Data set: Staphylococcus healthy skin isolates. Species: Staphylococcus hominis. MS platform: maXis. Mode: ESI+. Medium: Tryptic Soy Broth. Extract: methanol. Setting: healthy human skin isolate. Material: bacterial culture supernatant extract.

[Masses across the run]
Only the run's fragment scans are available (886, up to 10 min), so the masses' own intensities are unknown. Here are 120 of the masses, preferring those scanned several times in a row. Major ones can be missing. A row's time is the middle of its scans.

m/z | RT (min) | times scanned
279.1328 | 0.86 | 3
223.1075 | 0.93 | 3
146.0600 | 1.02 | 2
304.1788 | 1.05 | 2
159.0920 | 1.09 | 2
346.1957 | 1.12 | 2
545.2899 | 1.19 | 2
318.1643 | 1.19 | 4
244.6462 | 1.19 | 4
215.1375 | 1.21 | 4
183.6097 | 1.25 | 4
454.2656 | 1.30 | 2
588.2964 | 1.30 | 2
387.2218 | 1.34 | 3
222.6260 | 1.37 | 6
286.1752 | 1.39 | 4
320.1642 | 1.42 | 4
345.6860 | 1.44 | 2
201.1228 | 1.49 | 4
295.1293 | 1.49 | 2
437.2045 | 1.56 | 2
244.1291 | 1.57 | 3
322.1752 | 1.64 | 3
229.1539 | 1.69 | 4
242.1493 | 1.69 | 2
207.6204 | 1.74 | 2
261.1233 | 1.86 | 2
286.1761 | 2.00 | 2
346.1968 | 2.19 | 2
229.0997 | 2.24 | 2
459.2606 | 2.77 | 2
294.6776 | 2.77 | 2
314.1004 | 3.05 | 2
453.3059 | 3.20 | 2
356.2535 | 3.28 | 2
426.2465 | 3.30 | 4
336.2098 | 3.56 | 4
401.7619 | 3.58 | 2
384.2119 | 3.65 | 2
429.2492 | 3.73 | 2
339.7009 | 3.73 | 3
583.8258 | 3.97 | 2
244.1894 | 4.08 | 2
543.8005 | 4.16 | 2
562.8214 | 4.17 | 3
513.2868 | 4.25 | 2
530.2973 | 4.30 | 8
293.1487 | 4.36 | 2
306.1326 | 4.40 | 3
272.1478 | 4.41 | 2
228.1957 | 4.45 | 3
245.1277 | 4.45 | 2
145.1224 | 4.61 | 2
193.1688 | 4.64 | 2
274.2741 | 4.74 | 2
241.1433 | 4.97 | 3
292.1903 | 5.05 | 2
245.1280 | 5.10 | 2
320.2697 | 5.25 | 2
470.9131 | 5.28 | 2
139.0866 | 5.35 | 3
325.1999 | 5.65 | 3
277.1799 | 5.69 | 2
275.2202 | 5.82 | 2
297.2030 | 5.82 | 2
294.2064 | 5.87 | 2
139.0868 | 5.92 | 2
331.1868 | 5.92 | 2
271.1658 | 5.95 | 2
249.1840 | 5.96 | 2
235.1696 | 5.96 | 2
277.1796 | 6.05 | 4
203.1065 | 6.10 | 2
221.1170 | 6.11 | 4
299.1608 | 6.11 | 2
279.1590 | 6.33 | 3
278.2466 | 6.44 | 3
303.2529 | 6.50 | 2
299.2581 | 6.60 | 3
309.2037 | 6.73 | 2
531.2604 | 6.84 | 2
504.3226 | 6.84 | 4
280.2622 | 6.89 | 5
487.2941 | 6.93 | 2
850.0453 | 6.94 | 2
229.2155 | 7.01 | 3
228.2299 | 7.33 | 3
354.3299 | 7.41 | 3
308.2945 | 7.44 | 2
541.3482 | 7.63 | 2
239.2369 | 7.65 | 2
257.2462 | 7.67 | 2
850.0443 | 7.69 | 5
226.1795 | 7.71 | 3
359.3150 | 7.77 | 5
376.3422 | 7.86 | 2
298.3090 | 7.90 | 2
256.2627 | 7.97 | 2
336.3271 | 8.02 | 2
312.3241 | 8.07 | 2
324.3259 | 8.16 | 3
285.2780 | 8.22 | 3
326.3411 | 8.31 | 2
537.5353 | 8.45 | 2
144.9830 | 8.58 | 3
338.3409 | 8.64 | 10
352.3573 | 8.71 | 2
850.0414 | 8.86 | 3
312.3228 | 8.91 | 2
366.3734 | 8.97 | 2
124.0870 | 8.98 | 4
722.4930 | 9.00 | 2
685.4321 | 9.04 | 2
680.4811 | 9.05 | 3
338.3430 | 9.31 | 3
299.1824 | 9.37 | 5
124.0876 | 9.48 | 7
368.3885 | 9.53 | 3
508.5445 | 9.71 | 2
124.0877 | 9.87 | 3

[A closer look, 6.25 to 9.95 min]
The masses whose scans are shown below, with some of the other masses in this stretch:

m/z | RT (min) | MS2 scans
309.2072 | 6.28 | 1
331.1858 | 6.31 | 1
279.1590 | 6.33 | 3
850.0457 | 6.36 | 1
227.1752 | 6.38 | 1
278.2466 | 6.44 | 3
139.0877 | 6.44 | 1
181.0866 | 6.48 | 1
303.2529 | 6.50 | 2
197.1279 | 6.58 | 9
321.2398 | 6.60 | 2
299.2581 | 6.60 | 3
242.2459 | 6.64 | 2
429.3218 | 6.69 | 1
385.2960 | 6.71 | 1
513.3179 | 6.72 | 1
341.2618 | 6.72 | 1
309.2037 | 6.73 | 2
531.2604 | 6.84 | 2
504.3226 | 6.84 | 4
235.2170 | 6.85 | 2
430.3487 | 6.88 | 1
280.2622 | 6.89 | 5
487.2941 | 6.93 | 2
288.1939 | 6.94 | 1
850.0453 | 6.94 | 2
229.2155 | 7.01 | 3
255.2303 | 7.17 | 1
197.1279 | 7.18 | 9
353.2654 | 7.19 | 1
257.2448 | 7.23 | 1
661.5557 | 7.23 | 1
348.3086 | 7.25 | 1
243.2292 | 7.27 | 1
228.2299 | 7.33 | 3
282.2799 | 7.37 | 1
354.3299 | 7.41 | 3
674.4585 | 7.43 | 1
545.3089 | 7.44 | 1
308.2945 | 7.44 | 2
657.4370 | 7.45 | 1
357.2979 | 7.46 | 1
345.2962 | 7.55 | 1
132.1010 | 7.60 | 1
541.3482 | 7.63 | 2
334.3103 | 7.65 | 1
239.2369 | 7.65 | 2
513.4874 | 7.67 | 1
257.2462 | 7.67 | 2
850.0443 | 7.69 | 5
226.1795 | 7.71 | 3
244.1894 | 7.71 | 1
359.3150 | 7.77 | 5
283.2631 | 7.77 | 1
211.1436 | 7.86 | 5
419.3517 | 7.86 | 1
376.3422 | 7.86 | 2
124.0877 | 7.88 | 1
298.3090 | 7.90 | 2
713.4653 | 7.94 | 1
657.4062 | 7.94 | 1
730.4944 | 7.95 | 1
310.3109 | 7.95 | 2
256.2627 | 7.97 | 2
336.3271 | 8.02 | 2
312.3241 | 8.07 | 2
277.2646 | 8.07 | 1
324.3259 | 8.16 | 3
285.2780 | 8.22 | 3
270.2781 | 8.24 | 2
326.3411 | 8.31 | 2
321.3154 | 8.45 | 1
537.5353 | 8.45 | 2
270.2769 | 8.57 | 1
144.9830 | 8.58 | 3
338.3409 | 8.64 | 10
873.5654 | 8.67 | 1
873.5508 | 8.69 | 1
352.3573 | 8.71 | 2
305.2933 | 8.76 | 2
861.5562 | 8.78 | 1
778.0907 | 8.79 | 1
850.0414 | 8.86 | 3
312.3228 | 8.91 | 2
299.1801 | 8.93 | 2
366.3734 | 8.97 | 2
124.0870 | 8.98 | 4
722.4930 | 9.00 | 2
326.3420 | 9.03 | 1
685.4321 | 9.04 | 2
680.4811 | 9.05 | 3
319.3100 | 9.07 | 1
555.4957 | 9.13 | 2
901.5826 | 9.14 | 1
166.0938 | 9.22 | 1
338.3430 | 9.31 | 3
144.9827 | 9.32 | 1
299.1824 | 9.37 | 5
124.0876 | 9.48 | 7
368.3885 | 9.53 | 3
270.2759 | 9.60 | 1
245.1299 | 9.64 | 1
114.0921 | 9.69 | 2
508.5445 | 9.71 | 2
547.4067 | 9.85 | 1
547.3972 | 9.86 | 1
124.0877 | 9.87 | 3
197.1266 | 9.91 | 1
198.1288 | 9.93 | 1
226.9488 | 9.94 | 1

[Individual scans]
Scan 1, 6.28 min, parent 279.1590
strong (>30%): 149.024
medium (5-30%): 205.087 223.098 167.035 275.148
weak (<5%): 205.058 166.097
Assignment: Ion C16H23O4+, likely [M+H]+ of C16H22O4; structure open. Estimated probability 0.97. Likely class: Benzene and substituted derivatives.
Peak formulas, by exact mass:
149.024: C8H5O3+ (loss of C8H18O)
167.035: C8H7O4+ (loss of C8H16)
205.087: C12H13O3+ (loss of C4H10O)
223.098: C12H15O4+ (loss of C4H8)

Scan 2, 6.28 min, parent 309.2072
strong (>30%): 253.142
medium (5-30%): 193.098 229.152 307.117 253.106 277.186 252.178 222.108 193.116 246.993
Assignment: Tentative composition C18H29O4+. The call may need more than this one scan.

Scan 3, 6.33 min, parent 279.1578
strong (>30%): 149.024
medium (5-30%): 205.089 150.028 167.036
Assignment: [M+H]+ of C16H22O4; a weak lead is Dibutyl phthalate, CCCCOC(=O)c1ccccc1C(=O)OCCCC or something close to it. Estimated probability 0.55. Likely class: Benzene and substituted derivatives. This scan alone may not settle the call.
Peak formulas, by exact mass:
149.024: C8H5O3+ (loss of C8H18O)
Ranked candidates for C16H22O4 [M+H]+:
Dibutyl phthalate, CCCCOC(=O)c1ccccc1C(=O)OCCCC: 26%
Diisobutyl phthalate, CC(C)COC(=O)c1ccccc1C(=O)OCC(C)C: 5%
Octyl hydrogen phthalate, CCCCCCCCOC(=O)c1ccccc1C(=O)O: 3%
Butyl isobutyl phthalate, CCCCOC(=O)c1ccccc1C(=O)OCC(C)C: 3%
something else: 63%

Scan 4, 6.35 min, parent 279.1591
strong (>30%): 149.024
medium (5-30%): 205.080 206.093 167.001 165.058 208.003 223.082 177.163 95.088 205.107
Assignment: Ion C16H23O4+, likely [M+H]+ of C16H22O4; structure open. Estimated probability 0.93. Likely class: Benzene and substituted derivatives. This scan alone may not settle the call.
Peak formulas, by exact mass:
149.024: C8H5O3+ (loss of C8H18O)
177.163: C13H21+ (loss of C3H2O4)

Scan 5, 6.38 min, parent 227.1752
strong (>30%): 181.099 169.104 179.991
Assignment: Tentative composition C12H23N2O2+. This scan alone may not settle the call. Some main peaks are unassigned, so the spectrum may be mixed.

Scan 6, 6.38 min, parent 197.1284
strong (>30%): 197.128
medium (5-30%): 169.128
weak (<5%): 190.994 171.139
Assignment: Composition C10H17N2O2+; not identified further. This scan alone may not settle the call.

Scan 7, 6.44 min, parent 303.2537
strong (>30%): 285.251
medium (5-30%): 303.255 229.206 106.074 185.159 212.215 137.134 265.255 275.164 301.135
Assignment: Tentative composition C17H35O4+. This scan alone may not settle the call. Some main peaks are unassigned, so the spectrum may be mixed.

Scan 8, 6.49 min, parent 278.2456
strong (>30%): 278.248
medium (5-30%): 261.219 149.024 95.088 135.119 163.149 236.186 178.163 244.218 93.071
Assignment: Tentative composition C18H32NO+.

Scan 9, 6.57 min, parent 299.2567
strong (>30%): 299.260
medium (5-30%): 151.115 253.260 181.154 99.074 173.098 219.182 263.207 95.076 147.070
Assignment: Composition C18H35O3+; not identified further. This scan alone may not settle the call.

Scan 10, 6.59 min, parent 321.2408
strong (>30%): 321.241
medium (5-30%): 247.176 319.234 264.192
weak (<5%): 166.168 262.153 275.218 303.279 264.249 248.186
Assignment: Tentative composition C18H34NaO3+. Another ion of the same compound would help confirm this.

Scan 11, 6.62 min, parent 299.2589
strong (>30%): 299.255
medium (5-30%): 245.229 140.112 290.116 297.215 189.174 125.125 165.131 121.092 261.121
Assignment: Tentative composition C18H35O3+. This scan alone may not settle the call. Some main peaks are unassigned, so the spectrum may be mixed.

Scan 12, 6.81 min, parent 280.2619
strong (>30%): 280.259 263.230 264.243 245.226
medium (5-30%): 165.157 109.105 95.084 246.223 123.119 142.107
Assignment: Precursor loses H2O + NH3 to 245.226. No formula scored well. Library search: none.

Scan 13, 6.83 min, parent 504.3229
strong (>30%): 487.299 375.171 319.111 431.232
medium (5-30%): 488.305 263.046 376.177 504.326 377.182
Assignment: Tentative composition C29H47NO4P+. Estimated probability 0.57.
Peak formulas, by exact mass:
319.111: C17H20O4P+ (loss of C12H27N)
375.171: C21H28O4P+ (loss of C8H19N)
431.232: C25H36O4P+ (loss of C4H11N)
487.299: C29H44O4P+ (loss of NH3)
504.326: C29H47NO4P+ (precursor)
Ranked candidates for C29H43O4P [M+NH4]+:
CC(C)(C)c1cc2c(c(C(C)(C)C)c1)OP(=O)(O)Oc1c(cc(C(C)(C)C)cc1C(C)(C)C)C2: 47%
something else: 53%

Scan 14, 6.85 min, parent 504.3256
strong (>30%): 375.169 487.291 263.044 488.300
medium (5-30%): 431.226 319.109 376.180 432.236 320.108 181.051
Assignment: Tentative composition C29H47NO4P+. Another ion of the same compound would help confirm this. Estimated probability 0.69.
Peak formulas, by exact mass:
263.044: C13H12O4P+
319.109: C17H20O4P+ (loss of C12H27N)
375.169: C21H28O4P+ (loss of C8H19N)
487.291: C29H44O4P+ (loss of NH3)

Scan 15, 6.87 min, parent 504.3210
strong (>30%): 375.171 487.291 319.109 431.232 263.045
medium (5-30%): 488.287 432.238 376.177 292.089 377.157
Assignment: Tentative composition C29H47NO4P+. Estimated probability 0.75.
Peak formulas, by exact mass:
263.045: C13H12O4P+
319.109: C17H20O4P+ (loss of C12H27N)
375.171: C21H28O4P+ (loss of C8H19N)
431.232: C25H36O4P+ (loss of C4H11N)
487.291: C29H44O4P+ (loss of NH3)
488.287: C28H43NO4P+ (loss of CH4)

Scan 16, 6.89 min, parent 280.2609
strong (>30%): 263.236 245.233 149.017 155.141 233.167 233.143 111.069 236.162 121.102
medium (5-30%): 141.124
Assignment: Tentative composition C18H34NO+. This scan alone may not settle the call.

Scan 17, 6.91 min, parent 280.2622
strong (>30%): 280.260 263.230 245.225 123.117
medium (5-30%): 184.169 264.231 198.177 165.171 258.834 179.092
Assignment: Tentative composition C18H34NO+.

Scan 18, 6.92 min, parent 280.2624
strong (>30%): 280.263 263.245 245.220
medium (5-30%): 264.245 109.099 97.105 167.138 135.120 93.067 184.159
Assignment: Tentative composition C18H34NO+.

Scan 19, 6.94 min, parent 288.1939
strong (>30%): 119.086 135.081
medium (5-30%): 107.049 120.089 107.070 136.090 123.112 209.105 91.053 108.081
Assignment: Ion C18H26NO2+, likely [M+NH4]+ of C18H22O2; structure open. Estimated probability 0.96.
Peak formulas, by exact mass:
91.053: C7H7+ (loss of C11H19NO2)
107.049: C7H7O+ (loss of C11H19NO)
119.086: C9H11+ (loss of C9H15NO2)
135.081: C9H11O+ (loss of C9H15NO)
Ranked candidates for C18H22O2 [M+NH4]+:
Dicumyl peroxide, CC(C)(OOC(C)(C)c1ccccc1)c1ccccc1: 10%
something else: 90%

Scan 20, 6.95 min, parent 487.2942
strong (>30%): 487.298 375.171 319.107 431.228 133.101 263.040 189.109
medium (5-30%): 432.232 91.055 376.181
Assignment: Tentative composition C29H44O4P+. This scan alone may not settle the call.

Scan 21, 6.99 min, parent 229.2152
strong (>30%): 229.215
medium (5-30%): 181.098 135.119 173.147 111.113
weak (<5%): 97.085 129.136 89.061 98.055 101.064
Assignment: Tentative composition C14H29O2+.

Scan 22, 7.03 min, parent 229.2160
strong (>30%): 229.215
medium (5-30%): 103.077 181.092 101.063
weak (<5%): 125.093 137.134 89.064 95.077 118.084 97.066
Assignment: Composition C14H29O2+; not identified further. This scan alone may not settle the call.

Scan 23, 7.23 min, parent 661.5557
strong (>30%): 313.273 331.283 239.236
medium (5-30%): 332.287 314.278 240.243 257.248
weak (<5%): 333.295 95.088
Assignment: Composition C38H77O8+; not identified further. Estimated probability 1.00.
Peak formulas, by exact mass:
239.236: C16H31O+
257.248: C16H33O2+
313.273: C19H37O3+
331.283: C19H39O4+

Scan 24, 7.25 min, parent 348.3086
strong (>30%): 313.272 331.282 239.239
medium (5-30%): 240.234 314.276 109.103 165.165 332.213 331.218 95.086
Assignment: Likely the lipid MG 16:0 (C19H38O4, [M+NH4]+). Estimated probability 0.75.
Peak formulas, by exact mass:
95.086: C7H11+
165.165: C12H21+
239.239: C16H31O+
313.272: C19H37O3+ (loss of H2O + NH3)
331.282: C19H39O4+ (loss of NH3)

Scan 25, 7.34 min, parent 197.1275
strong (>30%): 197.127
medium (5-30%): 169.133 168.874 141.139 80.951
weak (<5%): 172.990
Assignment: Ion C10H17N2O2+, likely [M+H]+ of C10H16N2O2; structure open. Estimated probability 0.76.
Peak formulas, by exact mass:
141.139: C8H17N2+ (loss of C2O2)
169.133: C9H17N2O+ (loss of CO)
197.127: C10H17N2O2+ (precursor)

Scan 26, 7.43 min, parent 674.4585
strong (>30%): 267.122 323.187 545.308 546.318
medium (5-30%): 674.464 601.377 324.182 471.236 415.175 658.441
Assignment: Tentative composition C39H64NO8+. Estimated probability 0.86. Likely class: Benzene and substituted derivatives.
Peak formulas, by exact mass:
267.122: C14H19O5+
323.187: C18H27O5+
324.182: C17H26NO5+
545.308: C31H45O8+ (loss of C8H19N)
601.377: C35H53O8+ (loss of C4H11N)
674.464: C39H64NO8+ (precursor)

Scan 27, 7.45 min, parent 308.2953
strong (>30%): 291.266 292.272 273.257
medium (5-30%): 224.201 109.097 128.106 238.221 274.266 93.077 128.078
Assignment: Tentative composition C20H38NO+.

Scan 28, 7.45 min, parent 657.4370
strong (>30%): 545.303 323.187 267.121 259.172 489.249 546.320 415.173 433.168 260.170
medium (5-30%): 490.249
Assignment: Composition C39H61O8+; not identified further. This scan alone may not settle the call.

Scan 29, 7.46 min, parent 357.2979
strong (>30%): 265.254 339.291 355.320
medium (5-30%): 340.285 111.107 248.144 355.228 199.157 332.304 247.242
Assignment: Composition C21H41O4+; not identified further.

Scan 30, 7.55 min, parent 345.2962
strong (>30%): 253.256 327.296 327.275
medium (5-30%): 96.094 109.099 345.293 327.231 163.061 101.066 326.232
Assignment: Tentative composition C20H41O4+. This scan alone may not settle the call. Some main peaks are unassigned, so the spectrum may be mixed.

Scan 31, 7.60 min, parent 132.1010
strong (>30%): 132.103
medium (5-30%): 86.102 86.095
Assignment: Composition C6H14NO2+; not identified further. This scan alone may not settle the call.

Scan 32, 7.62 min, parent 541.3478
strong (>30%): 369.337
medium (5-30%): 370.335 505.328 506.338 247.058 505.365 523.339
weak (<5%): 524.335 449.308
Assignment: A weak lead: LPG 20:0, C26H53O9P, [M+H]+. Estimated probability 0.59.
Peak formulas, by exact mass:
369.337: C23H45O3+ (loss of C3H9O6P)
505.328: C26H50O7P+ (loss of 2 H2O)
523.339: C26H52O8P+ (loss of H2O)

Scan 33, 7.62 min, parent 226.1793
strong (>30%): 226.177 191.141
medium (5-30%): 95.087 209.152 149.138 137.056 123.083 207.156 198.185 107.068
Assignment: Precursor loses NH3 to 209.152, CO to 198.185, H2O + NH3 to 191.141. Tentative formulas, best first: C13H24NO2+ 0.83. Top candidate: [M+H]+ of C13H23NO2. Assuming C13H24NO2+: peaks explained: 209.152 C13H21O2+, 198.185 C12H24NO+, 191.141 C13H19O+, 95.087 C7H11+. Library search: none.

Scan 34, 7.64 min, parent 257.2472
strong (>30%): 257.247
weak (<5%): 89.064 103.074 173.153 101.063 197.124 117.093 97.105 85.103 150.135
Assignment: Composition C16H33O2+; not identified further.

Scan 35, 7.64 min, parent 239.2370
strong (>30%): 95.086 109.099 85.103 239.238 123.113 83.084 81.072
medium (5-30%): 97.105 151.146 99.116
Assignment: Ion C16H31O+, likely [M+H-H2O]+ of C16H32O2; structure open. This scan alone may not settle the call. Estimated probability 0.73.
Peak formulas, by exact mass:
83.084: C6H11+ (loss of C10H20O)
85.103: C6H13+ (loss of C10H18O)
95.086: C7H11+ (loss of C9H20O)
99.116: C7H15+ (loss of C9H16O)
151.146: C11H19+ (loss of C5H12O)
239.238: C16H31O+ (precursor)
Ranked candidates for C16H32O2 [M+H-H2O]+:
Palmitic acid, CCCCCCCCCCCCCCCC(=O)O: 26%
2,3-dimethyltetradecanoic acid, CCCCCCCCCCCC(C)C(C)C(=O)O: 6%
3,5-dimethyl-tetradecanoic acid, CCCCCCCCCC(C)CC(C)CC(=O)O: 3%
something else: 65%

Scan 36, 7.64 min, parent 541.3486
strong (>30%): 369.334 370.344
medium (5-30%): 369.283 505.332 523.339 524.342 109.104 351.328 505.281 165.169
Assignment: Likely the lipid LPG 20:0 (C26H53O9P, [M+H]+). Estimated probability 0.79.
Peak formulas, by exact mass:
351.328: C23H43O2+
369.334: C23H45O3+ (loss of C3H9O6P)
505.332: C26H50O7P+ (loss of 2 H2O)
523.339: C26H52O8P+ (loss of H2O)

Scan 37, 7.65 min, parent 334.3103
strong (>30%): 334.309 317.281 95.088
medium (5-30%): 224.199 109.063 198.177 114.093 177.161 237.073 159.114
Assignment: Tentative composition C22H40NO+.

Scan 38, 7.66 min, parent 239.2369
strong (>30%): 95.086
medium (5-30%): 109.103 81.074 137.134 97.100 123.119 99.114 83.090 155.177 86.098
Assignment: [M+H-H2O]+ of C16H32O2; a weak lead is Palmitic acid, CCCCCCCCCCCCCCCC(=O)O or something close to it. Estimated probability 0.59. Likely class: Fatty Acyls. This scan alone may not settle the call.
Peak formulas, by exact mass:
95.086: C7H11+ (loss of C9H20O)
97.100: C7H13+ (loss of C9H18O)
109.103: C8H13+ (loss of C8H18O)
137.134: C10H17+ (loss of C6H14O)

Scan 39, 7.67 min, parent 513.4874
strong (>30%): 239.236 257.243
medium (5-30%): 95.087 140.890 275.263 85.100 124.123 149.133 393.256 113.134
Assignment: Appears at about the same time as scan 38, and together they fit one molecule, C16H32O2, as [M+H-H2O]+ there and [2M+H]+ here. That would make the ion C32H65O4+.

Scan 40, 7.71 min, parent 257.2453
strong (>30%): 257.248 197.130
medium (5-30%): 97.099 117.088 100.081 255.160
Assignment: Composition C16H33O2+; not identified further. This scan alone may not settle the call.

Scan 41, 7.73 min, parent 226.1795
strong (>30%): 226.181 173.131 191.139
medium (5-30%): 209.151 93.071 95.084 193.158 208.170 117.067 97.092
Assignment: Tentative composition C13H24NO2+. Estimated probability 0.84.
Peak formulas, by exact mass:
93.071: C7H9+ (loss of C6H15NO2)
95.084: C7H11+ (loss of C6H13NO2)
173.131: C13H17+ (loss of 2 H2O + NH3)
208.170: C13H22NO+ (loss of H2O)
209.151: C13H21O2+ (loss of NH3)
226.181: C13H24NO2+ (precursor)

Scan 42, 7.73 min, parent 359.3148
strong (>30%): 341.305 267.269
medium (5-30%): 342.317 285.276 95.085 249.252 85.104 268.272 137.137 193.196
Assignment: A weak lead: MG 18:0, C21H42O4, [M+H]+. This scan alone may not settle the call. Estimated probability 0.64.
Peak formulas, by exact mass:
95.085: C7H11+
193.196: C14H25+
267.269: C18H35O+ (loss of C3H8O3)
285.276: C18H37O2+ (loss of C3H6O2)
341.305: C21H41O3+ (loss of H2O)

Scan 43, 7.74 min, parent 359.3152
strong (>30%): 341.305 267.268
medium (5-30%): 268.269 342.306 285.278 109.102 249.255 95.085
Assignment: Likely the lipid MG 18:0 (C21H42O4, [M+H]+). Estimated probability 0.76.
Peak formulas, by exact mass:
95.085: C7H11+
109.102: C8H13+
249.255: C18H33+
267.268: C18H35O+ (loss of C3H8O3)
285.278: C18H37O2+ (loss of C3H6O2)
341.305: C21H41O3+ (loss of H2O)

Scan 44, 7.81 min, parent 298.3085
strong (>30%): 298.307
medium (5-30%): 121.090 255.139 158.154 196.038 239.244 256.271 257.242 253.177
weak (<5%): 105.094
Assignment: Tentative composition C19H40NO+. This scan alone may not settle the call.

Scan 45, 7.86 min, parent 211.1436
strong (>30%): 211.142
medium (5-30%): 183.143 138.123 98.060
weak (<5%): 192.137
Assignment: Tentative composition C11H19N2O2+.

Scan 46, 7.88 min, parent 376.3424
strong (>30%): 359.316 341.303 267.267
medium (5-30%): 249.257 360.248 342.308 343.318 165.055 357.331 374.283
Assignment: A weak lead: MG 18:0, C21H42O4, [M+NH4]+. Estimated probability 0.60.
Peak formulas, by exact mass:
249.257: C18H33+
267.267: C18H35O+
341.303: C21H41O3+ (loss of H2O + NH3)
359.316: C21H43O4+ (loss of NH3)

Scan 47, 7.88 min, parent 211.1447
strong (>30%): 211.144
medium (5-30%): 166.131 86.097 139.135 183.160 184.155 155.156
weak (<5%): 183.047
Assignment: Tentative composition C11H19N2O2+. This scan alone may not settle the call.

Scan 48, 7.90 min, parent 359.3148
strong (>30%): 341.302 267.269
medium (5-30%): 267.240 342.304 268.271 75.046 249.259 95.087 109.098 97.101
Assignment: A weak lead: MG 18:0, C21H42O4, [M+H]+. This scan alone may not settle the call. Estimated probability 0.60.
Peak formulas, by exact mass:
95.087: C7H11+
97.101: C7H13+
249.259: C18H33+
267.269: C18H35O+ (loss of C3H8O3)
341.302: C21H41O3+ (loss of H2O)

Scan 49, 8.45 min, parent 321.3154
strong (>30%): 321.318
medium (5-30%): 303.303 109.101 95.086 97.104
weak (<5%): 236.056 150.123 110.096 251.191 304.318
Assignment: Composition C22H41O+; not identified further. Estimated probability 0.94.
Peak formulas, by exact mass:
95.086: C7H11+
109.101: C8H13+
303.303: C22H39+ (loss of H2O)
321.318: C22H41O+ (precursor)

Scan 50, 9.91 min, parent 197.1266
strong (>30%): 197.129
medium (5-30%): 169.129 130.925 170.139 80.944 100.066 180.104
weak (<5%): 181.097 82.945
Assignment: Composition C10H17N2O2+; not identified further. This scan alone may not settle the call.

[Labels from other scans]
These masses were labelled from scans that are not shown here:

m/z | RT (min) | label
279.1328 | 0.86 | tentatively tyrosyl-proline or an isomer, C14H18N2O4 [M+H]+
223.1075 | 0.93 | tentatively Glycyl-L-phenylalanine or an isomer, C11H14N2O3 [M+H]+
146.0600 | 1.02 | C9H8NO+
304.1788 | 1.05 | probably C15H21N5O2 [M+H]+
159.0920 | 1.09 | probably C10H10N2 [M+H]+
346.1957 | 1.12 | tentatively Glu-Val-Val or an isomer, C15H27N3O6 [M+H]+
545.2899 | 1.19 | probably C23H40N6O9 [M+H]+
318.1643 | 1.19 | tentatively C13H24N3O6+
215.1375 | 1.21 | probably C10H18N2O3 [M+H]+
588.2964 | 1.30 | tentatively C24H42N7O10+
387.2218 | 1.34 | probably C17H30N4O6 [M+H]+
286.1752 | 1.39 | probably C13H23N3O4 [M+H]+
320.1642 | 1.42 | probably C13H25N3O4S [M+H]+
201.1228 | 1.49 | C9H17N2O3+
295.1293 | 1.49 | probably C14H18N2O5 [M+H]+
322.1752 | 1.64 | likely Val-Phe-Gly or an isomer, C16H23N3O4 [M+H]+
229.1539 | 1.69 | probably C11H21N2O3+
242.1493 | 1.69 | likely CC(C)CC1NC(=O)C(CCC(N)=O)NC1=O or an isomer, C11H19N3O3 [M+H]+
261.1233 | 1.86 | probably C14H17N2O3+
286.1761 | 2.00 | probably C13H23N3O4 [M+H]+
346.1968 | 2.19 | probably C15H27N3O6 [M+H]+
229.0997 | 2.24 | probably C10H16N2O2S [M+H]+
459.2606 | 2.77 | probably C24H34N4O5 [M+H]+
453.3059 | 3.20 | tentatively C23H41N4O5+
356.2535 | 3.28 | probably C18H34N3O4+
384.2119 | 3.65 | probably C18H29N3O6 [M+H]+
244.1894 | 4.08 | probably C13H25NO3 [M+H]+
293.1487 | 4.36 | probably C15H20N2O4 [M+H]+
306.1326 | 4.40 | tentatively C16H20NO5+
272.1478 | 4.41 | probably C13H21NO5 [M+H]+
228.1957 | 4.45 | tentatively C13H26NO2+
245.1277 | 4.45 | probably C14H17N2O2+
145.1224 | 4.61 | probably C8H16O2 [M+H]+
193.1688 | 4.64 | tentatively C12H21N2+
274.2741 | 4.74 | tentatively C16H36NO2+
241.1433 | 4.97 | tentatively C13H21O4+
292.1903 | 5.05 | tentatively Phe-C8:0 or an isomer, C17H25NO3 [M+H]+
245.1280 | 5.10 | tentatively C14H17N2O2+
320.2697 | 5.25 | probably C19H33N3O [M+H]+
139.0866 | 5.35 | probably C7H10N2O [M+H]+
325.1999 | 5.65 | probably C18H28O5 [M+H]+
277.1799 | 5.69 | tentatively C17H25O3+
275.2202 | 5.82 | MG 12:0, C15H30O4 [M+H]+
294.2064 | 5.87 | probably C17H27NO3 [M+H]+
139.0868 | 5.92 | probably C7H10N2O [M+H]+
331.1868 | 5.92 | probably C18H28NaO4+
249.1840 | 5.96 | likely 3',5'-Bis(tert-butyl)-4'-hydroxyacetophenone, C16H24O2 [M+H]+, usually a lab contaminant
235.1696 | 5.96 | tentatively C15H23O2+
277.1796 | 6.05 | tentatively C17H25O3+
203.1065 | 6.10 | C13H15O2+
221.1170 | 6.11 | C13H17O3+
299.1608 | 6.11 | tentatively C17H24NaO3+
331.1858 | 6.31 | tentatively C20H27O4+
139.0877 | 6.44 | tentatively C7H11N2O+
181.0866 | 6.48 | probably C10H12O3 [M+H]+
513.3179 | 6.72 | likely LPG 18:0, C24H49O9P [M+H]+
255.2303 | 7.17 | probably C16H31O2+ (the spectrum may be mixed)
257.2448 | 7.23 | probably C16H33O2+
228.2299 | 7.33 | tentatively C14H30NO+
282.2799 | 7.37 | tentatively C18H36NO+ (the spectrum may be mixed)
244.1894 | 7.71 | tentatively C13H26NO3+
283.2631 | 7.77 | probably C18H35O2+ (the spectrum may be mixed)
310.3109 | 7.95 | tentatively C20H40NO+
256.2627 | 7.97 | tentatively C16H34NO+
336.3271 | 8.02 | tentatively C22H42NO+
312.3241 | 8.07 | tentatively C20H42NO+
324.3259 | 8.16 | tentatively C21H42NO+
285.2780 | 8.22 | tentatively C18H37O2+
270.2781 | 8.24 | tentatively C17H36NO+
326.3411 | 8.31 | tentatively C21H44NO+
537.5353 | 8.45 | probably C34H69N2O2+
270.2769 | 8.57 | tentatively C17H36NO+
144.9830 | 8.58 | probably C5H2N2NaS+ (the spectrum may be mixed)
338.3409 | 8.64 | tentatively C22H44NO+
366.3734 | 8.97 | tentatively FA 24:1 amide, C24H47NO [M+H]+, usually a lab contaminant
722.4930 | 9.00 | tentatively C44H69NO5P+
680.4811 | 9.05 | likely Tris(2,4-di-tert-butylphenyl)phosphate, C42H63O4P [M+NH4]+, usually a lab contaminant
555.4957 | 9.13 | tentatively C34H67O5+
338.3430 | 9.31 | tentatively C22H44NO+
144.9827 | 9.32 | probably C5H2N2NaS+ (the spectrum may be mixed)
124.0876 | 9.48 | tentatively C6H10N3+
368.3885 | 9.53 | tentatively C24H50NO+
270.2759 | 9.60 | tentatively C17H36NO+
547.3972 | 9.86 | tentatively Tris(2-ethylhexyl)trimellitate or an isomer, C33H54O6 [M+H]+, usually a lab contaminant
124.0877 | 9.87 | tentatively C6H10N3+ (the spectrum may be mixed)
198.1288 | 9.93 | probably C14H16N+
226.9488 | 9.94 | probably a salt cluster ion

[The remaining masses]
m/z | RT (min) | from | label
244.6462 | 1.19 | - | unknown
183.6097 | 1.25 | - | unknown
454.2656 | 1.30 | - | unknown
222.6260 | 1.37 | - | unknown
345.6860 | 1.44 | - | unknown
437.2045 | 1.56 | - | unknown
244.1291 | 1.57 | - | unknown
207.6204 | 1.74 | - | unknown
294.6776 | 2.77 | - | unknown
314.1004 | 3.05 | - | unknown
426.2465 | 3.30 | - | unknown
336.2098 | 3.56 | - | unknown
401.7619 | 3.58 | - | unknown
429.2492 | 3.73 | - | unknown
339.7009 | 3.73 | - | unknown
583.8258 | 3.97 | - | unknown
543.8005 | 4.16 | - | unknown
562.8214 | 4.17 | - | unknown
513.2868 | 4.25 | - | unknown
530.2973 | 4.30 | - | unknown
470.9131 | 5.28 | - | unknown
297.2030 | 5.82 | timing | probably [M+Na]+ of the molecule that gives 275.2202 (MG 12:0)
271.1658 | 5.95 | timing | probably [M+Na]+ of the molecule that gives 249.1840 (likely 3',5'-Bis(tert-butyl)-4'-hydroxyacetophenone), usually a lab contaminant
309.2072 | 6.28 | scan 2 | tentatively C18H29O4+
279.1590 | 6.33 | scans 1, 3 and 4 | tentatively Dibutyl phthalate or an isomer, C16H22O4 [M+H]+, usually a lab contaminant
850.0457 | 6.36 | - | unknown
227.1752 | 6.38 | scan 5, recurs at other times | tentatively C12H23N2O2+ (the spectrum may be mixed) (perhaps background, or a peak's tail)
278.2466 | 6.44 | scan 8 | tentatively C18H32NO+
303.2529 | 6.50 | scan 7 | tentatively C17H35O4+ (the spectrum may be mixed)
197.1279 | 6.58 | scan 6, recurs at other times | probably C10H17N2O2+ (perhaps background, or a peak's tail)
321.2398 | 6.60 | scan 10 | tentatively C18H34NaO3+
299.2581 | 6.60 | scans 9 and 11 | probably C18H35O3+
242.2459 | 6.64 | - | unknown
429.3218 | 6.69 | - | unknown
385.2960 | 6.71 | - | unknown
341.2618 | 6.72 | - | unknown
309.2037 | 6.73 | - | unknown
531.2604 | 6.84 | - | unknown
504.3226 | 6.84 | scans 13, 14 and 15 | tentatively C29H47NO4P+
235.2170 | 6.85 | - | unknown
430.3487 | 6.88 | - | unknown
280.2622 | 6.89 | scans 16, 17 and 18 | tentatively C18H34NO+
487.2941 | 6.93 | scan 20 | tentatively C29H44O4P+
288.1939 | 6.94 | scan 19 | probably C18H22O2 [M+NH4]+
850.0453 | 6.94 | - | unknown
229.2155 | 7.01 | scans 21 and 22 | tentatively C14H29O2+
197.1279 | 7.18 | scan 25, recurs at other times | probably C10H16N2O2 [M+H]+ (perhaps background, or a peak's tail)
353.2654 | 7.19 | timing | probably [M+Na]+ of the molecule that gives 348.3086 (likely MG 16:0)
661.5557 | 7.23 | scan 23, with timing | probably [2M+H]+ of the molecule that gives 348.3086 (likely MG 16:0)
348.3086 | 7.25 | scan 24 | likely MG 16:0, C19H38O4 [M+NH4]+
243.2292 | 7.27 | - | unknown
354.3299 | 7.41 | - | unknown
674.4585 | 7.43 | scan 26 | tentatively C39H64NO8+
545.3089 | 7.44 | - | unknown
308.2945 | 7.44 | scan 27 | tentatively C20H38NO+
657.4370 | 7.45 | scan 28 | probably C39H61O8+
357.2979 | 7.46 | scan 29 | probably C21H41O4+
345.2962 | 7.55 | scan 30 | tentatively C20H41O4+ (the spectrum may be mixed)
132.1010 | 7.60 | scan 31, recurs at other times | probably C6H14NO2+ (perhaps background, or a peak's tail)
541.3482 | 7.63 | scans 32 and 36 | likely LPG 20:0, C26H53O9P [M+H]+
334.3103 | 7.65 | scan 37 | tentatively C22H40NO+
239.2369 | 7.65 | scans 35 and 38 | tentatively Palmitic acid or an isomer, C16H32O2 [M+H-H2O]+
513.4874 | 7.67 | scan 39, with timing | probably [2M+H]+ of the molecule that gives 239.2369 (tentatively Palmitic acid or an isomer)
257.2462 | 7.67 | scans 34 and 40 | probably C16H33O2+
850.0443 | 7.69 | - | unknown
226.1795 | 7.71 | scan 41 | tentatively C13H24NO2+
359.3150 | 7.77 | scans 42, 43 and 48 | likely MG 18:0, C21H42O4 [M+H]+
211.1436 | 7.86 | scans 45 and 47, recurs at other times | tentatively C11H19N2O2+ (perhaps background, or a peak's tail)
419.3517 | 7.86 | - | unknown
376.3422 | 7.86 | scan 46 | tentatively MG 18:0, C21H42O4 [M+NH4]+
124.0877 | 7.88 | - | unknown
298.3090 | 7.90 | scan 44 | tentatively C19H40NO+
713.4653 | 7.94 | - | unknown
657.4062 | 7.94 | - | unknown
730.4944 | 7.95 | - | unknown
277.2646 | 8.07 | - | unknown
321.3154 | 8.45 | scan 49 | C22H41O+
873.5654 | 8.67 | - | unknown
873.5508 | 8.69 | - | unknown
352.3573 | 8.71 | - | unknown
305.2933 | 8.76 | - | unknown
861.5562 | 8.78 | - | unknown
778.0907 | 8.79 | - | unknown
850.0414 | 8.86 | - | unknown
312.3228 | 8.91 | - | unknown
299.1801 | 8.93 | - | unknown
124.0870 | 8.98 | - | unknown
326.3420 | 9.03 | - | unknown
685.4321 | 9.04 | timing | probably [M+Na]+ of the molecule that gives 680.4811 (likely Tris(2,4-di-tert-butylphenyl)phosphate), usually a lab contaminant
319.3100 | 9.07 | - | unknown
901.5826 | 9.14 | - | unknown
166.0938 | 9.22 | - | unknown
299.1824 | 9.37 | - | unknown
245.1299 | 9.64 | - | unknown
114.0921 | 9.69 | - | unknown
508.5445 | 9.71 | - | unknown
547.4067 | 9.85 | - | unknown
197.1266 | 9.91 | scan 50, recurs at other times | probably C10H17N2O2+ (perhaps background, or a peak's tail)

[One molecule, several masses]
- At 5.82 min, 2 masses probably come from one molecule, MG 12:0 (C15H30O4): 275.2202 [M+H]+ and 297.2030 [M+Na]+.
- At 5.96 min, 2 masses probably come from one molecule, likely 3',5'-Bis(tert-butyl)-4'-hydroxyacetophenone (C16H24O2), usually a lab contaminant: 249.1840 [M+H]+ and 271.1658 [M+Na]+.
- At 7.25 min, 3 masses probably come from one molecule, likely MG 16:0 (C19H38O4): 348.3086 [M+NH4]+, 353.2654 [M+Na]+ and 661.5557 [2M+H]+.
- At 7.65 min, 2 masses probably come from one molecule, tentatively Palmitic acid or an isomer (C16H32O2): 239.2369 [M+H-H2O]+ and 513.4874 [2M+H]+.
- At 9.05 min, 2 masses probably come from one molecule, likely Tris(2,4-di-tert-butylphenyl)phosphate (C42H63O4P), usually a lab contaminant: 680.4811 [M+NH4]+ and 685.4321 [M+Na]+.